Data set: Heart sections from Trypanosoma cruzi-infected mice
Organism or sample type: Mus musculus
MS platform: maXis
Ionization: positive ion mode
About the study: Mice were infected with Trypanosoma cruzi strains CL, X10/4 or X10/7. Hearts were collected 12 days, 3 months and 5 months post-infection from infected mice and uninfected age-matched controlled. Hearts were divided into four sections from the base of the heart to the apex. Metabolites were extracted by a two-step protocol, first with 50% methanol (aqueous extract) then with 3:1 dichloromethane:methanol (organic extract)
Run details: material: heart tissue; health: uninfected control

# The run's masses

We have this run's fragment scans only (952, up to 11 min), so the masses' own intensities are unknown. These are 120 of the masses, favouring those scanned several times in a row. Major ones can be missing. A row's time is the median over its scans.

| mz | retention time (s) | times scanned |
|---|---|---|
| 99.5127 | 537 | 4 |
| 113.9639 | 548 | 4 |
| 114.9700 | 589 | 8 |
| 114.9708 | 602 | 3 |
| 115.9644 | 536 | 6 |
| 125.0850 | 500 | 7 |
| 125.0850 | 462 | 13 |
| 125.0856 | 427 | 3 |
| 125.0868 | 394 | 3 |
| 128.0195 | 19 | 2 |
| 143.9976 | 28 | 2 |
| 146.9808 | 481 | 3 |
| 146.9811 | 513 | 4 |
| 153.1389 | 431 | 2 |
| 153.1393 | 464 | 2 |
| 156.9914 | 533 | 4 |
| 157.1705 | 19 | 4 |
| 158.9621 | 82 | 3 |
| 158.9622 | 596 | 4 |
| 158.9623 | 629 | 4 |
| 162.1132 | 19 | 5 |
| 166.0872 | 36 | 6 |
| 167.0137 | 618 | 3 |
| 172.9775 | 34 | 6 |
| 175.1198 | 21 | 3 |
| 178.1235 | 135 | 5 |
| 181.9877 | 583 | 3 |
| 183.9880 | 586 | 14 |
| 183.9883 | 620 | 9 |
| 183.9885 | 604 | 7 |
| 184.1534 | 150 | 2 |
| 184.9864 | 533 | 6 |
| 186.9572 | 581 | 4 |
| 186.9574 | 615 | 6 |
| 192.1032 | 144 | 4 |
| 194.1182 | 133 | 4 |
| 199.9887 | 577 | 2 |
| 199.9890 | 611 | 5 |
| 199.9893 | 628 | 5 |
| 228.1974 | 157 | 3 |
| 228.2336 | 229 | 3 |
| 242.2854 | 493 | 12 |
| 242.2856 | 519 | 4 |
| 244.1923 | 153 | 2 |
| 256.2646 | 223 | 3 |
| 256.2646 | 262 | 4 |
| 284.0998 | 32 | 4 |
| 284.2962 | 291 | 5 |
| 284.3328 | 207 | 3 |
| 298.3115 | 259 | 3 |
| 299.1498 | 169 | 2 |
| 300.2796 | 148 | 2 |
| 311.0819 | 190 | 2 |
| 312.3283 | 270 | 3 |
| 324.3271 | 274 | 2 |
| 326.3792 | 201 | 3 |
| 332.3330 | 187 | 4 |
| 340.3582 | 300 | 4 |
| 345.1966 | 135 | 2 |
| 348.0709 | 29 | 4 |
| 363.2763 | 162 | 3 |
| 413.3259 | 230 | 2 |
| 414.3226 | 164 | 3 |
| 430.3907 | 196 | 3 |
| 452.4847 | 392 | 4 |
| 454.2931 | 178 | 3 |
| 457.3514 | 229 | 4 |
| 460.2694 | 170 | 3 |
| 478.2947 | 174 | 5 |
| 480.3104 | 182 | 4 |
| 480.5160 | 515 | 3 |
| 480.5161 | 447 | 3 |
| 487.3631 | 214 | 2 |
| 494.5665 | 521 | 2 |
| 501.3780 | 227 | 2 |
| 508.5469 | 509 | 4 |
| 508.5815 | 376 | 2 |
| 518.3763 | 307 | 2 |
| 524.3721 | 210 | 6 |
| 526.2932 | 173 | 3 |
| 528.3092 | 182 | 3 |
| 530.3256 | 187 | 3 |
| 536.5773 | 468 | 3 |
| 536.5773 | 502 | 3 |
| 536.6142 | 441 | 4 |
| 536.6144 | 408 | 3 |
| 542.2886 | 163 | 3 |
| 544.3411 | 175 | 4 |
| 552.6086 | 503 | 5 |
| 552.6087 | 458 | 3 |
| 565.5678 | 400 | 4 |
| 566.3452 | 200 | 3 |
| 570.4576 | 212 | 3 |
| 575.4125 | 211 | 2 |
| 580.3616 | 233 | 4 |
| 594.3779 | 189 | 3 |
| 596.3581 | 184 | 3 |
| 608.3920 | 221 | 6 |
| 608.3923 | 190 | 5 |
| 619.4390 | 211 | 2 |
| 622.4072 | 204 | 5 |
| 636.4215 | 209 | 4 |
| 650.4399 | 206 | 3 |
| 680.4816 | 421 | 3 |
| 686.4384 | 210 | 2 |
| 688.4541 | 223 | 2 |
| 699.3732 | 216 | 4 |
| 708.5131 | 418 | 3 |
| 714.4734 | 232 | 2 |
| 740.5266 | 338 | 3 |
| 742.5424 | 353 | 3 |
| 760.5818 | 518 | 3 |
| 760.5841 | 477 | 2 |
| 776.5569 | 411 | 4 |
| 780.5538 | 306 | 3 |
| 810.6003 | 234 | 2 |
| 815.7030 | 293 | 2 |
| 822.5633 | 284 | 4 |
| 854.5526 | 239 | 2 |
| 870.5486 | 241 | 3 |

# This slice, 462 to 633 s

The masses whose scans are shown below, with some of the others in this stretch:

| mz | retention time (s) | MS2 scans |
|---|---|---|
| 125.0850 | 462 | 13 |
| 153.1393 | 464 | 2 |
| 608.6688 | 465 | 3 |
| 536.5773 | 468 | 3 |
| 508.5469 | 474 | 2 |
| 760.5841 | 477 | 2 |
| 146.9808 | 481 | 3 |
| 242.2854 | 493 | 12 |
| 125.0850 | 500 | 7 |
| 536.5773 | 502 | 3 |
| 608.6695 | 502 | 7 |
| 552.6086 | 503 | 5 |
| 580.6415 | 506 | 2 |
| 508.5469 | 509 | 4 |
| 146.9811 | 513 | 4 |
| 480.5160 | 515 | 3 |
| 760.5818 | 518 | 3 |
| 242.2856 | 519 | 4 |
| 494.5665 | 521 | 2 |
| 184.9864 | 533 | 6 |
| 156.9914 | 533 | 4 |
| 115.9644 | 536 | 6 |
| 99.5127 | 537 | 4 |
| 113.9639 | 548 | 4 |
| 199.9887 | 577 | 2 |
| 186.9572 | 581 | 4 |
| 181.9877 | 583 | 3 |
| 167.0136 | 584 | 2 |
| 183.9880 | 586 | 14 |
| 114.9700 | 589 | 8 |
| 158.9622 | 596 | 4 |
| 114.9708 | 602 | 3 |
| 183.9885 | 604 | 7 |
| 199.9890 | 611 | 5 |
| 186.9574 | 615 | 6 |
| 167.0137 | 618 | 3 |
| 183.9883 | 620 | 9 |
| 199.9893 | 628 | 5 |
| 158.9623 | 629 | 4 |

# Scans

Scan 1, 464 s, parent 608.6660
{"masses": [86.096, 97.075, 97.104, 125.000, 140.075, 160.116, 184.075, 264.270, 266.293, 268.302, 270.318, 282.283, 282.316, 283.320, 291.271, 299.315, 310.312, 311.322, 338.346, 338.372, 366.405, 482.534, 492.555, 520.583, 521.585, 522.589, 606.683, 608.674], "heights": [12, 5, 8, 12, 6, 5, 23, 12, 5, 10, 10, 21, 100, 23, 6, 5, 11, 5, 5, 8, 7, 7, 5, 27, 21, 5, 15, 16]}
Ion formula probably C41H86NO+. This scan alone may not settle the call. (p = 0.80).
Fragment ions:
- 86.096 C5H12N+
- 282.316 C19H40N+
- 520.583 C36H74N+ loss of C5H12O
- 608.674 precursor

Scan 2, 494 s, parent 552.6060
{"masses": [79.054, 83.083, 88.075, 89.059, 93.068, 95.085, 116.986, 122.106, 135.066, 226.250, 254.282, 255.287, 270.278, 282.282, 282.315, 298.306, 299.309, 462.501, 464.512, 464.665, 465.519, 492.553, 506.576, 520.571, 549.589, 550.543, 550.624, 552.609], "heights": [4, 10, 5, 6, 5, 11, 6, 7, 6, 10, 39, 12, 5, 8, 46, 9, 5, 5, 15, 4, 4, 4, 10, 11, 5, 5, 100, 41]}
Composition C37H78NO+; not identified further. This scan alone may not settle the call.

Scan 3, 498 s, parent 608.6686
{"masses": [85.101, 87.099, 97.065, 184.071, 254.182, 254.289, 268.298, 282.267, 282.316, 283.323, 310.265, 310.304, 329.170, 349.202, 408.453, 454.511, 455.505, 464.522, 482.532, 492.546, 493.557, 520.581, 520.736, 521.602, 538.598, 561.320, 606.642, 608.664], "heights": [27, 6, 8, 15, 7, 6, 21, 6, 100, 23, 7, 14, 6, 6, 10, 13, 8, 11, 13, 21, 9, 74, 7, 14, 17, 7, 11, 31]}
Ion formula probably C41H86NO+. (p = 0.59).
Fragment ions:
- 85.101 C6H13+
- 268.298 C18H38N+
- 282.316 C19H40N+
- 464.522 C32H66N+ loss of C9H20O
- 482.532 C32H68NO+ loss of C9H18
- 492.546 C34H70N+ loss of C7H16O
- 520.581 C36H74N+ loss of C5H12O
- 521.602 C37H77+ loss of C4H9NO
- 608.664 precursor

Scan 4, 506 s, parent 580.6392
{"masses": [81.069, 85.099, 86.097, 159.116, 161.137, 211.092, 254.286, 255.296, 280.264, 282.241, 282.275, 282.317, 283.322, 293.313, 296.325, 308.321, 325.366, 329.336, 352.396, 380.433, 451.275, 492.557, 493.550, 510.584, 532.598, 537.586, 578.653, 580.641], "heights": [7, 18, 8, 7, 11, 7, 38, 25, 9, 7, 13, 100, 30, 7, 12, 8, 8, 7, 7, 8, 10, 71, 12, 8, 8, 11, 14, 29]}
Ion formula probably C39H82NO+.

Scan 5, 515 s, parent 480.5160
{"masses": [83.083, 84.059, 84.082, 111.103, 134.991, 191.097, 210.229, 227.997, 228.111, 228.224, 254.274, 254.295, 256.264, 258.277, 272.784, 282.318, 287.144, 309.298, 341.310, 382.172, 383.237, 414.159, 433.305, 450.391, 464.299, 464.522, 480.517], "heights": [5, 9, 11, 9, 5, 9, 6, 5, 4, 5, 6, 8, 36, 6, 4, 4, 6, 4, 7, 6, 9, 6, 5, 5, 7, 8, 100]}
Ion formula probably C32H66NO+. This scan alone may not settle the call.

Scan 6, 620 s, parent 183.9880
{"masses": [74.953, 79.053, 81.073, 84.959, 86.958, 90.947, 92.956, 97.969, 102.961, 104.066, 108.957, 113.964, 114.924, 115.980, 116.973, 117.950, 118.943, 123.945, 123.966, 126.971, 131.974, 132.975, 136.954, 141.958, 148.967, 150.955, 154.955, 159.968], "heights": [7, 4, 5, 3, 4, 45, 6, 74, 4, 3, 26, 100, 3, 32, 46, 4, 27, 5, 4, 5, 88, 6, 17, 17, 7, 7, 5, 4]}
Likely inorganic or metal-containing ion. (p = 0.80)

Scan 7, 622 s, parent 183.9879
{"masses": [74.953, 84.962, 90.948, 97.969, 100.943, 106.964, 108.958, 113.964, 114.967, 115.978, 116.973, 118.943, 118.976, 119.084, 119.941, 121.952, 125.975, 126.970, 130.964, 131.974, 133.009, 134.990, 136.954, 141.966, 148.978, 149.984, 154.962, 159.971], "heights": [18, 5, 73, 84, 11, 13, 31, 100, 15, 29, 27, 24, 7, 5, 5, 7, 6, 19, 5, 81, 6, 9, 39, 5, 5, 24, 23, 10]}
Likely inorganic or metal-containing ion. (p = 0.80)

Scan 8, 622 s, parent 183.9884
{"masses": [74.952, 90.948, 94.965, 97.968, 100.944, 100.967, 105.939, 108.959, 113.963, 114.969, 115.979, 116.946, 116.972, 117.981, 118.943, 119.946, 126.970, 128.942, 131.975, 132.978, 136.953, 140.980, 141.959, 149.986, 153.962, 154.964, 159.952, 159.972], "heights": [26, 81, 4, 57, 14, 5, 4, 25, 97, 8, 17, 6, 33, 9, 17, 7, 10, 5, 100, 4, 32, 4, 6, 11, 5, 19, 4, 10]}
Likely inorganic or metal-containing ion. (p = 0.80)

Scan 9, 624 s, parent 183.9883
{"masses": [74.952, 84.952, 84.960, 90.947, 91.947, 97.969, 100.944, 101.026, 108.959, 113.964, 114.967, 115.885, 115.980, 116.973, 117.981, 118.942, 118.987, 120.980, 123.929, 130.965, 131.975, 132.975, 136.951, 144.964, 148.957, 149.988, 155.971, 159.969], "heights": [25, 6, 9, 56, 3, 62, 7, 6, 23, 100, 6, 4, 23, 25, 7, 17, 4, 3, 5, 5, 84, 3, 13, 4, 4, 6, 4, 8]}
Likely inorganic or metal-containing ion. (p = 0.80)

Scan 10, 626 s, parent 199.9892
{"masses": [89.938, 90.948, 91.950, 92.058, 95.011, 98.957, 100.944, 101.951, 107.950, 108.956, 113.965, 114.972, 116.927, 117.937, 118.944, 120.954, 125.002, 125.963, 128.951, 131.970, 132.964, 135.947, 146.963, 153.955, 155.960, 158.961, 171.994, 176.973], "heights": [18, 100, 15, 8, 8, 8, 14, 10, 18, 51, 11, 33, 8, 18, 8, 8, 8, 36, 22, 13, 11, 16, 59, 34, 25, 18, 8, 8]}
Likely inorganic or metal-containing ion. (p = 0.80)

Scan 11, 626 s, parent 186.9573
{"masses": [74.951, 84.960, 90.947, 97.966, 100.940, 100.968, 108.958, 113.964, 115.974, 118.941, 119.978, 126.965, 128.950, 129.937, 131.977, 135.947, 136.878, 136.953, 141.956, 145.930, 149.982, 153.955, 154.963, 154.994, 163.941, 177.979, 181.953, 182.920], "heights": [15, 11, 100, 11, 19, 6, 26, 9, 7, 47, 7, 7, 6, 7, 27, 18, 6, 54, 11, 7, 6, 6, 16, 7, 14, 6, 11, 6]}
Likely inorganic or metal-containing ion. (p = 0.80)

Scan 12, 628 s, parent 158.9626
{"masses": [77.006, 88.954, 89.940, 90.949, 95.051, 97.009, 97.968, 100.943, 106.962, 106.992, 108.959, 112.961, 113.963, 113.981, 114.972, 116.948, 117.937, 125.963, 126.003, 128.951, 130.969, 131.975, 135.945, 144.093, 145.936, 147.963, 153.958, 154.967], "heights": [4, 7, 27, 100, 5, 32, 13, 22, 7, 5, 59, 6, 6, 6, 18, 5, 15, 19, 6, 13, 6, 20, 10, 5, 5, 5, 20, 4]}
Likely salt cluster ion. (p = 0.80)

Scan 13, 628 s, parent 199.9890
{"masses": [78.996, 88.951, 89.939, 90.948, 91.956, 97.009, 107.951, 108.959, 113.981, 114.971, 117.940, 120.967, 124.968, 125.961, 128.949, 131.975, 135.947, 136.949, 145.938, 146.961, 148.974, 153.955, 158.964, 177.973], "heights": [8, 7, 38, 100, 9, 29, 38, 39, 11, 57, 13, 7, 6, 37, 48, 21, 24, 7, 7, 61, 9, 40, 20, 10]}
Likely inorganic or metal-containing ion. (p = 0.80)

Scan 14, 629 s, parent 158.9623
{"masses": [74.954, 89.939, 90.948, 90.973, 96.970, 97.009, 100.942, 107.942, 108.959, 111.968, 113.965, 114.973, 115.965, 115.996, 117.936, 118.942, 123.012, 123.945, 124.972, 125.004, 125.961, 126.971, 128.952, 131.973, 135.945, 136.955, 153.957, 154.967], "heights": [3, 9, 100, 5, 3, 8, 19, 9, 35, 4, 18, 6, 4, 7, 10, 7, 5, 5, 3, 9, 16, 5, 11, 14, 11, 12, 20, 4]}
Likely salt cluster ion. (p = 0.80)

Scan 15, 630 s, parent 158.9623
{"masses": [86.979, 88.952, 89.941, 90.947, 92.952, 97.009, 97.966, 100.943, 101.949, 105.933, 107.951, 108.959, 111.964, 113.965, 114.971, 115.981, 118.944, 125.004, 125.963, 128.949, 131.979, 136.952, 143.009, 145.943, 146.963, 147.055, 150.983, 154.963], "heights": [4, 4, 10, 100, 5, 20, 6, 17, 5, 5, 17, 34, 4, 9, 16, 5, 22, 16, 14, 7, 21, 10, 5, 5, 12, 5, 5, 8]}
Likely salt cluster ion. (p = 0.80)

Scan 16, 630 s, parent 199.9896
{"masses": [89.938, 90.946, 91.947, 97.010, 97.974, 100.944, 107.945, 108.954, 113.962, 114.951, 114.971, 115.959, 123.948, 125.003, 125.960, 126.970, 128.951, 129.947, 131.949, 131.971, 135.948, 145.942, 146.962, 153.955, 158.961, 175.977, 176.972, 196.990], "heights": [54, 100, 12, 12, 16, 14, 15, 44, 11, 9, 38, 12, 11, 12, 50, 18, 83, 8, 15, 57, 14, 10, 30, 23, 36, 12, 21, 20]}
Likely inorganic or metal-containing ion. This scan alone may not settle the call. (p = 0.77)

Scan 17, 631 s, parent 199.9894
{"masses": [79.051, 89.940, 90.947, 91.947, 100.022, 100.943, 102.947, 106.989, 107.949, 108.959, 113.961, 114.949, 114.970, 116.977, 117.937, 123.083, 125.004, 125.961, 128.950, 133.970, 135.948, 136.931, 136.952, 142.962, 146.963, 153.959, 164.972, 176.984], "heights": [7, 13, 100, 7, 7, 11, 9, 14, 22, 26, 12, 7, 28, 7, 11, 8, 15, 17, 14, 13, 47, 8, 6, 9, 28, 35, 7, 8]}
Likely inorganic or metal-containing ion. This scan alone may not settle the call. (p = 0.77)

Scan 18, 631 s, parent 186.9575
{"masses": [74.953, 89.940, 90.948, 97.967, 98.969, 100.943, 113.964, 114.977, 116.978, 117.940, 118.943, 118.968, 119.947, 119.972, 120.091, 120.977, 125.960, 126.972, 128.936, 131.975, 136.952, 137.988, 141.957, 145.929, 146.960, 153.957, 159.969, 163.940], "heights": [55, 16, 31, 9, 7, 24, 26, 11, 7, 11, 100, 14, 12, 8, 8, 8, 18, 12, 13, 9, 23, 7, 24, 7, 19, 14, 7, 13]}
Likely inorganic or metal-containing ion. This scan alone may not settle the call. (p = 0.76)

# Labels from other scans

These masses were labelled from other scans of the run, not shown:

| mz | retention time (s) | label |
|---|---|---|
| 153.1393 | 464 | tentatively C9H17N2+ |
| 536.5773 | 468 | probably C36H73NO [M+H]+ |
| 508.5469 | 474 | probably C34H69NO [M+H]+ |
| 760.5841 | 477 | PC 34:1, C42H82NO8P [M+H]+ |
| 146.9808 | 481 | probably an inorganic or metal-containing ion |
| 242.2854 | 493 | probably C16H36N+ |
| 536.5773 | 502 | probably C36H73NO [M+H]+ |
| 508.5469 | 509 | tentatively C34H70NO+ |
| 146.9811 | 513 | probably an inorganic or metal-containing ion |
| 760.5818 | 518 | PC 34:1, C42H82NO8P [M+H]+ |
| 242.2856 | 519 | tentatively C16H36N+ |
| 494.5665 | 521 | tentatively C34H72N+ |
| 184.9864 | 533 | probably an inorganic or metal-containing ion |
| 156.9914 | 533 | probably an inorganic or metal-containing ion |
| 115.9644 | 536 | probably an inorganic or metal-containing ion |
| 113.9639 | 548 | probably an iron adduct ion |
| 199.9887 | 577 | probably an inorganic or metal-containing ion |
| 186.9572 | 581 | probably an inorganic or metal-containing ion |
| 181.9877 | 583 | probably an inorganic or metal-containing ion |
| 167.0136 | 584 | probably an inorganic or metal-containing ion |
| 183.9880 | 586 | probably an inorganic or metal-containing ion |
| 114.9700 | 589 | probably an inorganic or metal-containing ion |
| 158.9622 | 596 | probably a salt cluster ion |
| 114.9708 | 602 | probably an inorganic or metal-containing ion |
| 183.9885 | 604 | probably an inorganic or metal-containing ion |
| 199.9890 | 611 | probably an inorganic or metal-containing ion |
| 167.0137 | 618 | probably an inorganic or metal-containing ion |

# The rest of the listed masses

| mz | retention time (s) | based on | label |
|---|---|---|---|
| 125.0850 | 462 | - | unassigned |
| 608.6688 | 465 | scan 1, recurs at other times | tentatively C41H86NO+ (perhaps background, or a peak's tail) |
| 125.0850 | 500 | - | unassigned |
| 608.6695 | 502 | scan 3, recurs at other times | tentatively C41H86NO+ (perhaps background, or a peak's tail) |
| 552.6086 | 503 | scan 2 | probably C37H78NO+ |
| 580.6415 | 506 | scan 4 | tentatively C39H82NO+ |
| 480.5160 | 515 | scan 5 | tentatively C32H66NO+ |
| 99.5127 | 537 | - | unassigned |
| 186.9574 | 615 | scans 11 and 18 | probably an inorganic or metal-containing ion |
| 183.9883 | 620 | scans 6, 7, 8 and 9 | probably an inorganic or metal-containing ion |
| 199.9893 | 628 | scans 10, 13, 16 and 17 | probably an inorganic or metal-containing ion |
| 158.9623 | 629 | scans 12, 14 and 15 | probably a salt cluster ion |